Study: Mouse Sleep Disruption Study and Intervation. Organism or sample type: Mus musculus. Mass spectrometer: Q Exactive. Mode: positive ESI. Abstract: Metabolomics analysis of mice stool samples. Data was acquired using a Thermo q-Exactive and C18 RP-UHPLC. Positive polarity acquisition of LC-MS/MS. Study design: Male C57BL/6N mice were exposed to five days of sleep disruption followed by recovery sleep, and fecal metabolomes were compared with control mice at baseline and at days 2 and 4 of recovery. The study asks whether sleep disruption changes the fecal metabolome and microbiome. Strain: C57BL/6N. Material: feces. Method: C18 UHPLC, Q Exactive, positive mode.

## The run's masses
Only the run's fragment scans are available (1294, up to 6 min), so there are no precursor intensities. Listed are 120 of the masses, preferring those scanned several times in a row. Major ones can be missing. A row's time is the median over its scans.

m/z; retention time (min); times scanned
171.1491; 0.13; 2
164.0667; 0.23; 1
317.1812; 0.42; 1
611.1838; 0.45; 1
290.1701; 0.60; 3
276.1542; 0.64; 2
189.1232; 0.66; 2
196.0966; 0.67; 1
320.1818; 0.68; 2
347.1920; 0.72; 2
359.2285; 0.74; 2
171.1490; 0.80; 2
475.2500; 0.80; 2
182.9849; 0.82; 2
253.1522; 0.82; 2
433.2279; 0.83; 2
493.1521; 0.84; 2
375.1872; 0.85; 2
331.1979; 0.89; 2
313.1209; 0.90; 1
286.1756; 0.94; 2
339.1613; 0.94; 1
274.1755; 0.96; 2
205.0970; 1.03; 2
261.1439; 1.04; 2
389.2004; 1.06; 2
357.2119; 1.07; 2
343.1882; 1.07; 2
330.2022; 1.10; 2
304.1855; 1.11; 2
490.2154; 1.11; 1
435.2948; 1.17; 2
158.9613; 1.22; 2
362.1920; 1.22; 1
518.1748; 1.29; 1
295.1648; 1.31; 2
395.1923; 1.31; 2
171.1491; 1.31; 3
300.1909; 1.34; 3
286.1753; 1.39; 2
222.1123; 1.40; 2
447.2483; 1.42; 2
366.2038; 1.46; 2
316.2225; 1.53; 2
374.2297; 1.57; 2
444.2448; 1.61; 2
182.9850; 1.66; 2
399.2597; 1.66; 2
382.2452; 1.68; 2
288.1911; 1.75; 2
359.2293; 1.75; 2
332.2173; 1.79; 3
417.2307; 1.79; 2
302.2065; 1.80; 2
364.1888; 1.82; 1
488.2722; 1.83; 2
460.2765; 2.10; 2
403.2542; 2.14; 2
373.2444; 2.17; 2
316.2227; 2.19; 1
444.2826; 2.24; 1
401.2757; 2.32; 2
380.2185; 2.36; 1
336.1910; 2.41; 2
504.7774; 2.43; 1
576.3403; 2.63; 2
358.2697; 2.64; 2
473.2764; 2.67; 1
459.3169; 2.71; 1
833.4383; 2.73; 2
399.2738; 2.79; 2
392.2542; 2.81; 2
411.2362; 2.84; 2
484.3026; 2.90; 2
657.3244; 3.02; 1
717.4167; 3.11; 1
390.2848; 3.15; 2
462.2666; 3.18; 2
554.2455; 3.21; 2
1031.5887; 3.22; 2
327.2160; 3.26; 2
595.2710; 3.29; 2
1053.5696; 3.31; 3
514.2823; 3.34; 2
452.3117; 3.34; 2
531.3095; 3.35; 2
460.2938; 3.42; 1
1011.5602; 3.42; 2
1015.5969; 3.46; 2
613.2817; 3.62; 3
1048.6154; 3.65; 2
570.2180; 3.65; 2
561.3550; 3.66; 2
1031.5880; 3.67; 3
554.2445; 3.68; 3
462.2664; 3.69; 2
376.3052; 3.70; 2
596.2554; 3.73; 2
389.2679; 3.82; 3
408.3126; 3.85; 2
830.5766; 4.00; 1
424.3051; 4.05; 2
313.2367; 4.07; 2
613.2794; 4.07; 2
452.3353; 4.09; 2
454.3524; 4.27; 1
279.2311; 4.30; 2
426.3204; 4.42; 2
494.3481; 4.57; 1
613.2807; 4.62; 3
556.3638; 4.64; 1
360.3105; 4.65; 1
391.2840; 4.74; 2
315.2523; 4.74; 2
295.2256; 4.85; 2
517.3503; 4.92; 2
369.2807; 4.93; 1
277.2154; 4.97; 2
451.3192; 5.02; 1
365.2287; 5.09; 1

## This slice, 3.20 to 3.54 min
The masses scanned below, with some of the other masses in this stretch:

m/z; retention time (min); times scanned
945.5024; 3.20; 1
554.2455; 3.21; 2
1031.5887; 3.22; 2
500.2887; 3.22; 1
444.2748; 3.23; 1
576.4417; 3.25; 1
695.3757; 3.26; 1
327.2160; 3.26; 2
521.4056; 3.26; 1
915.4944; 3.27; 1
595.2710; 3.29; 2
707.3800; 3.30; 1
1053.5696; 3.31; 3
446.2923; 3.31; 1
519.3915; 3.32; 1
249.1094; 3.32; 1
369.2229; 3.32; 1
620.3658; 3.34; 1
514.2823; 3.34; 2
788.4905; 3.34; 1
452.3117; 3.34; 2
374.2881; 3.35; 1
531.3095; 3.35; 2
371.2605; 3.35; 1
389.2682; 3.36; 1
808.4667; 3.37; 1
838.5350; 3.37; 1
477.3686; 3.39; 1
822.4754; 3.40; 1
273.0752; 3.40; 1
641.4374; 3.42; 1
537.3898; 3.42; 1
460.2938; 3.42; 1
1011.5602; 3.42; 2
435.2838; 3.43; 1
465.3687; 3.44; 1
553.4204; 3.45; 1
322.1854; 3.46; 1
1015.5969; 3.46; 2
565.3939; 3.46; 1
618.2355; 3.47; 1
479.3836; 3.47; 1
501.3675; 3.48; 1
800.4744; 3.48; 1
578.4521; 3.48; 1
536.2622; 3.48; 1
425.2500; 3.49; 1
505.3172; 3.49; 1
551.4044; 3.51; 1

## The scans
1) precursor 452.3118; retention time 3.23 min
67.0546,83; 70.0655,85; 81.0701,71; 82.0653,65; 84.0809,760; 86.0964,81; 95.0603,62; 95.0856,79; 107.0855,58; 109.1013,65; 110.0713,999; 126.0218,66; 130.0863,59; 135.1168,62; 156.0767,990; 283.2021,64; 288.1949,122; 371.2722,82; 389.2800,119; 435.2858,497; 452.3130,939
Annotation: Ion C24H42N3O5+, likely [M+H]+ of C24H41N3O5; structure open. This scan alone may not settle the call. Estimated probability 0.72.
Annotated peaks: m/z 67.0546 C5H7+; m/z 70.0655 C4H8N+; m/z 81.0701 C6H9+; m/z 82.0653 C5H8N+; m/z 84.0809 C5H10N+; m/z 86.0964 C5H12N+; m/z 95.0603 C5H7N2+; m/z 95.0856 C7H11+; m/z 107.0855 C8H11+; m/z 109.1013 C8H13+; m/z 110.0713 C5H8N3+; m/z 130.0863 C6H12NO2+; m/z 135.1168 C10H15+; m/z 156.0767 C6H10N3O2+; m/z 283.2021 C15H27N2O3+ loss of C9H15NO2; m/z 288.1949 C18H26NO2+ loss of C6H16N2O3; m/z 389.2800 C23H37N2O3+ loss of CH5NO2; m/z 435.2858 C24H39N2O5+ loss of NH3; m/z 452.3130 precursor

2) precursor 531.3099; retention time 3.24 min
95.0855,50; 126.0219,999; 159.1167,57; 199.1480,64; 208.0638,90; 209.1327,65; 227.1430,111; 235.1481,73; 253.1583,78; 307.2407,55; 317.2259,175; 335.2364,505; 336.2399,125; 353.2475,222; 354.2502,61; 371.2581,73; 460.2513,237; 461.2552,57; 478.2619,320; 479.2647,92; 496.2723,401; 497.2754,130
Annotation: Tentative composition C26H47N2O7S+. Estimated probability 0.67. Class: Steroids and steroid derivatives.
Chance of each structure for C26H43NO7S [M+NH4]+: CC(CCC(=O)NCCS(=O)(=O)O)C1CCC2C3C(=O)C(O)C4CC(O)CCC4(C)C3CCC12C (in silico) 0.14; something else 0.86
Annotated peaks: m/z 95.0855 C7H11+; m/z 126.0219 C2H8NO3S+; m/z 159.1167 C12H15+; m/z 199.1480 C15H19+; m/z 208.0638 C7H14NO4S+; m/z 227.1430 C16H19O+; m/z 371.2581 C24H35O3+; m/z 460.2513 C26H38NO4S+; m/z 478.2619 C26H40NO5S+ loss of 2 H2O + NH3; m/z 496.2723 C26H42NO6S+ loss of H2O + NH3

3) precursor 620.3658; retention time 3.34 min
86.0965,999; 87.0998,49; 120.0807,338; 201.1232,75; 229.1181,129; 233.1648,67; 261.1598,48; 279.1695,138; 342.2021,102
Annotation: Ion C31H50N5O8+, likely [M+H]+ of C31H49N5O8; structure open. Estimated probability 0.98. Class: Carboxylic acids and derivatives.
Annotated peaks: m/z 86.0965 C5H12N+; m/z 120.0807 C8H10N+; m/z 201.1232 C9H17N2O3+; m/z 229.1181 C10H17N2O4+; m/z 233.1648 C14H21N2O+; m/z 261.1598 C15H21N2O2+; m/z 279.1695 C15H23N2O3+; m/z 342.2021 C16H28N3O5+

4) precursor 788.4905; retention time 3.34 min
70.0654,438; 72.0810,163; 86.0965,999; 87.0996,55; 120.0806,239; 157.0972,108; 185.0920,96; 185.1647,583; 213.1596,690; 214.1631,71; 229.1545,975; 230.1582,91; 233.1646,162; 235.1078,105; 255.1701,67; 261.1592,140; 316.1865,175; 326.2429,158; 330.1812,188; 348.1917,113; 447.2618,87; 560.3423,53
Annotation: Ion C40H66N7O9+, likely [M+H]+ of C40H65N7O9; structure open. Estimated probability 0.98. Class: Polypeptides.
Annotated peaks: m/z 70.0654 C4H8N+; m/z 72.0810 C4H10N+; m/z 86.0965 C5H12N+; m/z 120.0806 C8H10N+; m/z 157.0972 C7H13N2O2+; m/z 185.0920 C8H13N2O3+; m/z 185.1647 C10H21N2O+; m/z 213.1596 C11H21N2O2+; m/z 229.1545 C11H21N2O3+; m/z 233.1646 C14H21N2O+; m/z 235.1078 C12H15N2O3+; m/z 255.1701 C13H23N2O3+; m/z 261.1592 C15H21N2O2+; m/z 326.2429 C17H32N3O3+; m/z 330.1812 C18H24N3O3+

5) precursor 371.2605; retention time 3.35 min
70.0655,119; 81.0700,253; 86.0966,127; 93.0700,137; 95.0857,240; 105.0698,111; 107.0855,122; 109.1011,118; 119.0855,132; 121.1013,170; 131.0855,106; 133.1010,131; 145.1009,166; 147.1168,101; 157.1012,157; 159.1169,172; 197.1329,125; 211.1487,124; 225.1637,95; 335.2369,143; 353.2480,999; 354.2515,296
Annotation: Small ions: 159.1169 C12H15+, 157.1012 C12H13+, 147.1168 C11H15+, 145.1009 C11H13+, 133.1010 C10H13+, 131.0855 C10H11+, 121.1013 C9H13+, 119.0855 C9H11+, 109.1011 C8H13+, 107.0855 C8H11+, 105.0698 C8H9+, 95.0857 C7H11+, 93.0700 C7H9+, 86.0966 C5H12N+, 81.0700 C6H9+, 70.0655 C4H8N+. No formula scored well. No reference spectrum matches.

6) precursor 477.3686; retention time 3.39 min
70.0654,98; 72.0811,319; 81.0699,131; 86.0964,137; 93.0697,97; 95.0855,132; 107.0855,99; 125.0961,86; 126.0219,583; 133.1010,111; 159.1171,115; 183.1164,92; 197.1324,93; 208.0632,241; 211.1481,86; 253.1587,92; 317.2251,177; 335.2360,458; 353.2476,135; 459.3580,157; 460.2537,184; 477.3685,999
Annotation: Tentative composition C28H49N2O4+. This scan alone may not settle the call. Estimated probability 0.80.
Annotated peaks: m/z 70.0654 C4H8N+; m/z 72.0811 C4H10N+; m/z 81.0699 C6H9+; m/z 86.0964 C5H12N+; m/z 93.0697 C7H9+; m/z 95.0855 C7H11+; m/z 107.0855 C8H11+; m/z 125.0961 C8H13O+; m/z 133.1010 C10H13+; m/z 159.1171 C12H15+; m/z 183.1164 C14H15+; m/z 197.1324 C15H17+; m/z 211.1481 C16H19+; m/z 253.1587 C18H21O+; m/z 459.3580 C28H47N2O3+ loss of H2O; m/z 477.3685 precursor

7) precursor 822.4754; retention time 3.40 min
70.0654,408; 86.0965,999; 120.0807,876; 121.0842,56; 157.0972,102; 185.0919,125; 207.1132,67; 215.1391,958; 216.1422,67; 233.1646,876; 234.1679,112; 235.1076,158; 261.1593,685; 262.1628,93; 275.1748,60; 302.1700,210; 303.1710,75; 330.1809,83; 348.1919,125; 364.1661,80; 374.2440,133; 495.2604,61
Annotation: Ion C43H64N7O9+, likely [M+H]+ of C43H63N7O9; structure open. Estimated probability 0.92.
Annotated peaks: m/z 70.0654 C4H8N+; m/z 86.0965 C5H12N+; m/z 120.0807 C8H10N+; m/z 157.0972 C7H13N2O2+; m/z 185.0919 C8H13N2O3+; m/z 207.1132 C11H15N2O2+; m/z 215.1391 C10H19N2O3+; m/z 233.1646 C14H21N2O+; m/z 235.1076 C12H15N2O3+; m/z 261.1593 C15H21N2O2+; m/z 275.1748 C16H23N2O2+; m/z 302.1700 C13H24N3O5+; m/z 330.1809 C18H24N3O3+; m/z 364.1661 C21H22N3O3+; m/z 374.2440 C21H32N3O3+

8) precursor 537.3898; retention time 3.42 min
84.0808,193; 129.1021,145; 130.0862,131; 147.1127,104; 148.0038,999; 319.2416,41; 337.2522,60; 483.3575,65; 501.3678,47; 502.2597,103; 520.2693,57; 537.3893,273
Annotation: Ion C30H53N2O6+, likely [M+H]+ of C30H52N2O6; structure open. Estimated probability 0.92. Class: Steroids and steroid derivatives.
Annotated peaks: m/z 84.0808 C5H10N+; m/z 129.1021 C6H13N2O+; m/z 130.0862 C6H12NO2+; m/z 147.1127 C6H15N2O2+; m/z 483.3575 C30H47N2O3+ loss of 3 H2O; m/z 501.3678 C30H49N2O4+ loss of 2 H2O; m/z 537.3893 precursor

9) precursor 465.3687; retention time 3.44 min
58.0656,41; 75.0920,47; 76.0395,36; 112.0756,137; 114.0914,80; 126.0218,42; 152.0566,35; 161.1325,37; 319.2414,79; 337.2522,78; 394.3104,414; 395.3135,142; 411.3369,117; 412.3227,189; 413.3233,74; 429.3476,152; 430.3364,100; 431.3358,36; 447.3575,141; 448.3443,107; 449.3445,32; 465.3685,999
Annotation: Tentative: 1,3-diaminopropane-CA (C27H48N2O4, [M+H]+), CC(CCC(=O)NCCCN)C1CCC2C3C(O)CC4CC(O)CCC4(C)C3CC(O)C12C, or a close isomer.
Annotated peaks: m/z 58.0656 C3H8N+; m/z 75.0920 C3H11N2+; m/z 112.0756 C6H10NO+; m/z 114.0914 C6H12NO+; m/z 161.1325 C12H17+; m/z 319.2414 C24H31+; m/z 337.2522 C24H33O+; m/z 394.3104 C27H40NO+; m/z 411.3369 C27H43N2O+ loss of 3 H2O; m/z 412.3227 C27H42NO2+ loss of 2 H2O + NH3; m/z 448.3443 C27H46NO4+ loss of NH3; m/z 465.3685 precursor

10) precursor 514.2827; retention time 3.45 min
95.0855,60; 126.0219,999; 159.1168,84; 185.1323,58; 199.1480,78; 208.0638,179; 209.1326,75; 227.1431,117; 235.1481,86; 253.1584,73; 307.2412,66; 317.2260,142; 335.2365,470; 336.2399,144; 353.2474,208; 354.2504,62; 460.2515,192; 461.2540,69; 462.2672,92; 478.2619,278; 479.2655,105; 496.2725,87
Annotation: [M+H]+ of C26H43NO7S; best candidate, uncertain: 7-oxo-taurodeoxycholate, CC(CCC(=O)NCCS(=O)(=O)O)C1CCC2C3C(=O)CC4CC(O)CCC4(C)C3CC(O)C12C. Estimated probability 0.53. Class: Steroids and steroid derivatives.
Chance of each structure for C26H43NO7S [M+H]+: 7-oxo-taurodeoxycholate, CC(CCC(=O)NCCS(=O)(=O)O)C1CCC2C3C(=O)CC4CC(O)CCC4(C)C3CC(O)C12C 0.53; something else 0.47
Annotated peaks: m/z 95.0855 C7H11+; m/z 126.0219 C2H8NO3S+; m/z 159.1168 C12H15+; m/z 185.1323 C14H17+; m/z 199.1480 C15H19+; m/z 208.0638 C7H14NO4S+; m/z 209.1326 C16H17+; m/z 227.1431 C16H19O+; m/z 235.1481 C18H19+; m/z 253.1584 C18H21O+; m/z 307.2412 C23H31+; m/z 317.2260 C24H29+; m/z 335.2365 C24H31O+; m/z 353.2474 C24H33O2+; m/z 460.2515 C26H38NO4S+ loss of 3 H2O; m/z 478.2619 C26H40NO5S+ loss of 2 H2O; m/z 496.2725 C26H42NO6S+ loss of H2O

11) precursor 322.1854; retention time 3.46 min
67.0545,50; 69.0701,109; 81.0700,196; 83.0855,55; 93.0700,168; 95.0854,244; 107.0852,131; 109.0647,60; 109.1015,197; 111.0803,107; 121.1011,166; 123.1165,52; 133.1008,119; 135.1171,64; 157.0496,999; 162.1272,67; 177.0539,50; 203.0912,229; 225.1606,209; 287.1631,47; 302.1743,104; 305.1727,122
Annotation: Ion C14H28NO7+, likely [M+NH4]+ of C14H24O7; structure open. Estimated probability 0.80.
Annotated peaks: m/z 67.0545 C5H7+; m/z 69.0701 C5H9+; m/z 81.0700 C6H9+; m/z 83.0855 C6H11+; m/z 93.0700 C7H9+; m/z 95.0854 C7H11+; m/z 107.0852 C8H11+; m/z 109.0647 C7H9O+; m/z 109.1015 C8H13+; m/z 111.0803 C7H11O+; m/z 121.1011 C9H13+; m/z 123.1165 C9H15+ loss of C5H13NO7; m/z 133.1008 C10H13+; m/z 135.1171 C10H15+; m/z 157.0496 C7H9O4+; m/z 162.1272 C11H16N+; m/z 177.0539 C10H9O3+; m/z 203.0912 C9H15O5+ loss of C5H13NO2

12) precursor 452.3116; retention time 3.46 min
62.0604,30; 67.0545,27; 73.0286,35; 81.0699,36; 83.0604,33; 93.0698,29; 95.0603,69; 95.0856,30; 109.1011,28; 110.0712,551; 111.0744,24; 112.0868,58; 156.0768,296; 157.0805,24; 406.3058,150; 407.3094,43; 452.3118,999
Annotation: Ion C24H42N3O5+, likely [M+H]+ of C24H41N3O5; structure open. Estimated probability 0.89. Class: Carboxylic acids and derivatives.
Chance of each structure for C24H41N3O5 [M+H]+: O=C(O)CCCCCCCCCCCCCCCCC(=O)NC(Cc1cnc[nH]1)C(=O)O (in silico) 0.09; O=C(CCCCCCCC1OC1CCCCCCCCO)NC(Cc1cnc[nH]1)C(=O)O (in silico) 0.05; something else 0.86
Annotated peaks: m/z 62.0604 C2H8NO+; m/z 67.0545 C5H7+; m/z 73.0286 C3H5O2+; m/z 81.0699 C6H9+; m/z 83.0604 C4H7N2+; m/z 93.0698 C7H9+; m/z 95.0603 C5H7N2+; m/z 95.0856 C7H11+; m/z 109.1011 C8H13+; m/z 110.0712 C5H8N3+; m/z 112.0868 C5H10N3+; m/z 156.0768 C6H10N3O2+; m/z 406.3058 C23H40N3O3+ loss of CH2O2; m/z 452.3118 precursor

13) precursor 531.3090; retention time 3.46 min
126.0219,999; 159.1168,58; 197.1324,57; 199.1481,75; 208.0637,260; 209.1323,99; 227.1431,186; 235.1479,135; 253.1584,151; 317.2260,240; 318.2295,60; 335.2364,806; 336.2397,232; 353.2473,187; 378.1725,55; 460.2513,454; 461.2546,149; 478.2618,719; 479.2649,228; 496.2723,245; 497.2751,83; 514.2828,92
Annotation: Elutes with scan 10, and the two masses fit one molecule, C26H43NO7S, as [M+H]+ there and [M+NH4]+ here. So this ion is probably C26H47N2O7S+.
Chance of each structure for C26H43NO7S [M+NH4]+: 7-oxo-taurodeoxycholate, CC(CCC(=O)NCCS(=O)(=O)O)C1CCC2C3C(=O)CC4CC(O)CCC4(C)C3CC(O)C12C 0.44; something else 0.56
Annotated peaks: m/z 126.0219 C2H8NO3S+; m/z 159.1168 C12H15+; m/z 197.1324 C15H17+; m/z 199.1481 C15H19+; m/z 208.0637 C7H14NO4S+; m/z 227.1431 C16H19O+; m/z 460.2513 C26H38NO4S+; m/z 478.2618 C26H40NO5S+ loss of 2 H2O + NH3; m/z 496.2723 C26H42NO6S+ loss of H2O + NH3; m/z 514.2828 C26H44NO7S+ loss of NH3

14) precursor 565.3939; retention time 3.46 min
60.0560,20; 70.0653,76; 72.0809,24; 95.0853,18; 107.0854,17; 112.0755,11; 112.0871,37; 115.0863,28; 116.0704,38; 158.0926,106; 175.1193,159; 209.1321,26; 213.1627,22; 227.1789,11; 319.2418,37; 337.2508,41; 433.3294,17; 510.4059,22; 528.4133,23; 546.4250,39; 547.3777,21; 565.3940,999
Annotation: Formula C30H52N4O6, ion [M+H]+. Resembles Arg-CA (CC(CCC(=O)NC(CCCN=C(N)N)C(=O)O)C1CCC2C3C(O)CC4CC(O)CCC4(C)C3CC(O)C12C) but not peak for peak; possibly an isomer.
Annotated peaks: m/z 70.0653 C4H8N+; m/z 72.0809 C4H10N+; m/z 95.0853 C7H11+; m/z 107.0854 C8H11+; m/z 112.0871 C5H10N3+; m/z 115.0863 C5H11N2O+; m/z 116.0704 C5H10NO2+; m/z 158.0926 C6H12N3O2+; m/z 175.1193 C6H15N4O2+; m/z 209.1321 C16H17+; m/z 213.1627 C16H21+; m/z 227.1789 C17H23+; m/z 565.3940 precursor

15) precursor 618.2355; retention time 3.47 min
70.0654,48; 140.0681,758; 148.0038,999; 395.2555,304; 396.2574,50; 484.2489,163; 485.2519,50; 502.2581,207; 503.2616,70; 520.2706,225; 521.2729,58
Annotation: [M+Na]+ of C26H45NO10S2; a weak lead is 3-Sulfocholyltaurine, CC(CCC(=O)NCCS(=O)(=O)O)C1CCC2C3C(O)CC4CC(OS(=O)(=O)O)CCC4(C)C3CC(O)C12C or something close to it. Estimated probability 0.51. Class: Steroids and steroid derivatives.
Chance of each structure for C26H45NO10S2 [M+Na]+: 3-Sulfocholyltaurine, CC(CCC(=O)NCCS(=O)(=O)O)C1CCC2C3C(O)CC4CC(OS(=O)(=O)O)CCC4(C)C3CC(O)C12C 0.09; CC(CCC(=O)NCCS(=O)(=O)O)C1CCC2C3C(OS(=O)(=O)O)CC4CC(O)CCC4(C)C3CC(O)C12C 0.09; CC(CCC(=O)NCCS(=O)(=O)O)C1CCC2C3C(OS(=O)(=O)O)C(O)C4CC(O)CCC4(C)C3CCC12C 0.07; something else 0.75
Annotated peaks: m/z 70.0654 C4H8N+; m/z 140.0681 C5H11NNaO2+; m/z 148.0038 C2H7NNaO3S+; m/z 520.2706 C26H43NNaO6S+ loss of H2O4S

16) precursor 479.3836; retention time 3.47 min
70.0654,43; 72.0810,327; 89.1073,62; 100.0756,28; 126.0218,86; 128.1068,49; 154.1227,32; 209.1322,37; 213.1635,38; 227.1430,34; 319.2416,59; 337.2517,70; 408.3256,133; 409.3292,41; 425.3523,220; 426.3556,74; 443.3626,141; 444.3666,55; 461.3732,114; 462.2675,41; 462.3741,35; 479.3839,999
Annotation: [M+H]+ of C28H50N2O4. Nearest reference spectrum Putrescine-CA, CC(CCC(=O)NCCCCN)C1CCC2C3C(O)CC4CC(O)CCC4(C)C3CC(O)C12C; the fit is partial, so an isomer is as likely.
Annotated peaks: m/z 72.0810 C4H10N+; m/z 89.1073 C4H13N2+; m/z 100.0756 C5H10NO+; m/z 128.1068 C7H14NO+; m/z 154.1227 C9H16NO+; m/z 209.1322 C16H17+; m/z 213.1635 C16H21+; m/z 227.1430 C16H19O+; m/z 408.3256 C28H42NO+; m/z 425.3523 C28H45N2O+ loss of 3 H2O; m/z 443.3626 C28H47N2O2+ loss of 2 H2O; m/z 461.3732 C28H49N2O3+ loss of H2O; m/z 479.3839 precursor

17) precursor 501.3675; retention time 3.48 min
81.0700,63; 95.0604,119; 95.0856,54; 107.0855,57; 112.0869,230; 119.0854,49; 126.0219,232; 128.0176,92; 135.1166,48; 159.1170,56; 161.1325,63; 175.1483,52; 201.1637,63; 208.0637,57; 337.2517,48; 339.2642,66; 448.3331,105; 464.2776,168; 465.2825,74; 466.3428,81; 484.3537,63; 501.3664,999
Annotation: Elutes with scan 16, and the two masses fit one molecule, C28H50N2O4, as [M+H]+ there and [M+Na]+ here. [M+Na]+ of C28H50N2O4; a weak lead is Putrescine-CA, CC(CCC(=O)NCCCCN)C1CCC2C3C(O)CC4CC(O)CCC4(C)C3CC(O)C12C or something close to it. Another ion of the same compound would help confirm this. Estimated probability 0.69.
Annotated peaks: m/z 81.0700 C6H9+; m/z 95.0604 C5H7N2+; m/z 95.0856 C7H11+; m/z 107.0855 C8H11+; m/z 119.0854 C9H11+; m/z 135.1166 C10H15+; m/z 159.1170 C12H15+; m/z 161.1325 C12H17+; m/z 175.1483 C13H19+; m/z 201.1637 C15H21+; m/z 337.2517 C22H34NaO+ loss of C6H16N2O3; m/z 501.3664 precursor

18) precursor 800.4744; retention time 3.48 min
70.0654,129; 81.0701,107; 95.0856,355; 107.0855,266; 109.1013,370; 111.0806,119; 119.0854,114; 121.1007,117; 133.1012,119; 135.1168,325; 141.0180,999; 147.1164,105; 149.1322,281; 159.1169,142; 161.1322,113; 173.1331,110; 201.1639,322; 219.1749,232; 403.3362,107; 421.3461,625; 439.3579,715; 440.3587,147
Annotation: Ion C41H70NO14+, likely [M+NH4]+ of C41H66O14; structure open. Estimated probability 0.97.
Annotated peaks: m/z 81.0701 C6H9+; m/z 95.0856 C7H11+; m/z 107.0855 C8H11+; m/z 109.1013 C8H13+; m/z 111.0806 C7H11O+; m/z 119.0854 C9H11+; m/z 121.1007 C9H13+; m/z 133.1012 C10H13+; m/z 135.1168 C10H15+; m/z 141.0180 C6H5O4+; m/z 147.1164 C11H15+; m/z 149.1322 C11H17+; m/z 159.1169 C12H15+; m/z 161.1322 C12H17+; m/z 173.1331 C13H17+; m/z 201.1639 C15H21+; m/z 219.1749 C15H23O+; m/z 403.3362 C30H43+; m/z 421.3461 C30H45O+; m/z 439.3579 C30H47O2+

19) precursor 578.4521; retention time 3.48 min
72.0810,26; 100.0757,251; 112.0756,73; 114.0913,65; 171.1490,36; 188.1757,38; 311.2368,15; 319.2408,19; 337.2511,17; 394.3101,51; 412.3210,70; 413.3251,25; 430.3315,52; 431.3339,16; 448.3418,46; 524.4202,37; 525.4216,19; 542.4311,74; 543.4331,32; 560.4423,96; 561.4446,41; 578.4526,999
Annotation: Ion C33H60N3O5+, likely [M+H]+ of C33H59N3O5; structure open. Estimated probability 0.98. Class: Steroids and steroid derivatives.
Chance of each structure for C33H59N3O5 [M+H]+: CC(=O)NCCCCNCCCNC(=O)CCC(C)C1CCC2C3C(O)C(O)C4CC(O)CCC4(C)C3CCC12C 0.12; N-acetyl-spermidine-CA, CC(=O)NCCCCNCCCNC(=O)CCC(C)C1CCC2C3C(O)CC4CC(O)CCC4(C)C3CC(O)C12C 0.09; CC(=O)NCCCNCCCCNC(=O)CCC(C)C1CCC2C3C(O)CC4CC(O)CCC4(C)C3CC(O)C12C (in silico) 0.03; something else 0.76
Annotated peaks: m/z 72.0810 C4H10N+; m/z 100.0757 C5H10NO+; m/z 112.0756 C6H10NO+; m/z 114.0913 C6H12NO+; m/z 171.1490 C9H19N2O+; m/z 188.1757 C9H22N3O+; m/z 311.2368 C22H31O+; m/z 430.3315 C27H44NO3+ loss of C6H16N2O2; m/z 448.3418 C27H46NO4+ loss of C6H14N2O; m/z 524.4202 C33H54N3O2+ loss of 3 H2O; m/z 542.4311 C33H56N3O3+ loss of 2 H2O; m/z 560.4423 C33H58N3O4+ loss of H2O; m/z 578.4526 precursor

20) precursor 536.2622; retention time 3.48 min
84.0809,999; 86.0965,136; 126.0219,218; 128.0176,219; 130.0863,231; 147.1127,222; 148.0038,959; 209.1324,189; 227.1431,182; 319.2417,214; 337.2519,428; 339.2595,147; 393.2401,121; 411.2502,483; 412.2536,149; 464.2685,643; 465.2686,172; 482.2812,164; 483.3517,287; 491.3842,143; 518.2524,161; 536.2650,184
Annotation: Losses from the precursor: H2O to 518.2524. Small ions: 147.1127 C6H15N2O2+, 86.0965 C5H12N+, 84.0809 C5H10N+. Ranked ion formulas (unconfirmed): C23H42N3O9S+ 0.09. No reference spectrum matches.

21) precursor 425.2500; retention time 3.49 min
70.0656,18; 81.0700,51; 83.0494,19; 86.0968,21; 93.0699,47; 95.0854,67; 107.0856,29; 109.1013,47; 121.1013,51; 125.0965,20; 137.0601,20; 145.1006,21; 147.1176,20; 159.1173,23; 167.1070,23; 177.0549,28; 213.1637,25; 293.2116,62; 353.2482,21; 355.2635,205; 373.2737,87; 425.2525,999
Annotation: Small ions: 159.1173 C12H15+, 147.1176 C11H15+, 145.1006 C11H13+, 125.0965 C8H13O+, 121.1013 C9H13+, 109.1013 C8H13+, 107.0856 C8H11+, 95.0854 C7H11+, 93.0699 C7H9+, 86.0968 C5H12N+, 83.0494 C5H7O+, 81.0700 C6H9+, 70.0656 C4H8N+. No formula scored well. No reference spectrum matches.

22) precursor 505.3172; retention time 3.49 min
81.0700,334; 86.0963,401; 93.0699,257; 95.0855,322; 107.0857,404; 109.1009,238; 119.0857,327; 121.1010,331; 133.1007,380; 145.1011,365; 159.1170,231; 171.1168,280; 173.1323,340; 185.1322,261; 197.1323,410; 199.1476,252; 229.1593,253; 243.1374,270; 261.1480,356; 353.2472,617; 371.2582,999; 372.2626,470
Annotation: Small ions: 173.1323 C13H17+, 171.1168 C13H15+, 159.1170 C12H15+, 145.1011 C11H13+, 133.1007 C10H13+, 121.1010 C9H13+, 119.0857 C9H11+, 109.1009 C8H13+, 107.0857 C8H11+, 95.0855 C7H11+, 93.0699 C7H9+, 86.0963 C5H12N+, 81.0700 C6H9+. No formula scored well. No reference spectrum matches.

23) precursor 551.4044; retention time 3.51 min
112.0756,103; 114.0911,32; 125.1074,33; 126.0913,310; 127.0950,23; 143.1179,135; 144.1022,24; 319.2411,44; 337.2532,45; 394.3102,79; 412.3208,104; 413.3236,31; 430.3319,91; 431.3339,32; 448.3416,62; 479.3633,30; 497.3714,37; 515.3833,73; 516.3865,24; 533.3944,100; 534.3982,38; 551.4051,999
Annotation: Ion C31H55N2O6+, likely [M+H]+ of C31H54N2O6; structure open. Estimated probability 0.94. Class: Steroids and steroid derivatives.
Chance of each structure for C31H54N2O6 [M+H]+: CC(CCC(=O)NCCCNCCCC(=O)O)C1CCC2C3C(O)CC4CC(O)CCC4(C)C3CC(O)C12C (in silico) 0.15; something else 0.85
Annotated peaks: m/z 112.0756 C6H10NO+; m/z 114.0911 C6H12NO+; m/z 125.1074 C7H13N2+; m/z 126.0913 C7H12NO+; m/z 143.1179 C7H15N2O+; m/z 144.1022 C7H14NO2+; m/z 430.3319 C27H44NO3+ loss of C4H11NO3; m/z 448.3416 C27H46NO4+ loss of C4H9NO2; m/z 479.3633 C31H47N2O2+; m/z 497.3714 C31H49N2O3+ loss of 3 H2O; m/z 515.3833 C31H51N2O4+ loss of 2 H2O; m/z 533.3944 C31H53N2O5+ loss of H2O; m/z 551.4051 precursor

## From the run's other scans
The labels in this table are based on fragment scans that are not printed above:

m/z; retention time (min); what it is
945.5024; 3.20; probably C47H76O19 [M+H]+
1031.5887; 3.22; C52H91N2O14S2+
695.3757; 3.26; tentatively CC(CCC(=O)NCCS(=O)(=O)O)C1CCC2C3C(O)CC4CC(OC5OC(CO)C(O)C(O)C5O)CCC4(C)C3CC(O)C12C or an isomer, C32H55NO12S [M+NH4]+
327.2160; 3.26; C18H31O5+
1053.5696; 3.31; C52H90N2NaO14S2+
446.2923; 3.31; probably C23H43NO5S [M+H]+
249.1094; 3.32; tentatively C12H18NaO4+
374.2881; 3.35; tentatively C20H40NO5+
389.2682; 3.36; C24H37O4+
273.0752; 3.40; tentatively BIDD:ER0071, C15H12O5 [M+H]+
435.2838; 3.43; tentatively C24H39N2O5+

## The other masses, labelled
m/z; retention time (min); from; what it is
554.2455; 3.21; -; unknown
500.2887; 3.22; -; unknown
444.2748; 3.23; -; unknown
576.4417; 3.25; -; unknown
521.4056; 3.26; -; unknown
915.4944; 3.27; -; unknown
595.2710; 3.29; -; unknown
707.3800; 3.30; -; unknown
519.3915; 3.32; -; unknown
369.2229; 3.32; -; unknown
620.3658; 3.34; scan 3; probably C31H49N5O8 [M+H]+
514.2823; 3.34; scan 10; tentatively 7-oxo-taurodeoxycholate, C26H43NO7S [M+H]+
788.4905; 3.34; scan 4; probably C40H65N7O9 [M+H]+
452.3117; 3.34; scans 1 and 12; probably C24H41N3O5 [M+H]+
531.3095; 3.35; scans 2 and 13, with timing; probably [M+NH4]+ of the molecule that gives 514.2823 (tentatively 7-oxo-taurodeoxycholate)
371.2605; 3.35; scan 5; unknown
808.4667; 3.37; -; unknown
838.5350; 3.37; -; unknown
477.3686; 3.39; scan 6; tentatively C28H49N2O4+
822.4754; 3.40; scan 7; probably C43H63N7O9 [M+H]+
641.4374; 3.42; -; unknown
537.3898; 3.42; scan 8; probably C30H52N2O6 [M+H]+
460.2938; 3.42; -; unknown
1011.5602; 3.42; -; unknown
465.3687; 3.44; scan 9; tentatively 1,3-diaminopropane-CA or an isomer, C27H48N2O4 [M+H]+
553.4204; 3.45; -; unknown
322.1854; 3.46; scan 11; probably C14H24O7 [M+NH4]+
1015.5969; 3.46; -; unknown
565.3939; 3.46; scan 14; tentatively Arg-CA or an isomer, C30H52N4O6 [M+H]+
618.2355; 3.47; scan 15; tentatively 3-Sulfocholyltaurine or an isomer, C26H45NO10S2 [M+Na]+
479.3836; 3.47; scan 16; tentatively Putrescine-CA or an isomer, C28H50N2O4 [M+H]+
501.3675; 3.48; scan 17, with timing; probably [M+Na]+ of the molecule that gives 479.3836 (tentatively Putrescine-CA or an isomer)
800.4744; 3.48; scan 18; probably C41H66O14 [M+NH4]+
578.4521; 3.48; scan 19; probably C33H59N3O5 [M+H]+
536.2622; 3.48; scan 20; unknown
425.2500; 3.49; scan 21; unknown
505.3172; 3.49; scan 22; unknown
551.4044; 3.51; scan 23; probably C31H54N2O6 [M+H]+

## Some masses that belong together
- At 3.34 min, 2 masses probably come from one molecule, tentatively 7-oxo-taurodeoxycholate (C26H43NO7S): 514.2823 [M+H]+ and 531.3095 [M+NH4]+.
- At 3.47 min, 2 masses probably come from one molecule, tentatively Putrescine-CA or an isomer (C28H50N2O4): 479.3836 [M+H]+ and 501.3675 [M+Na]+.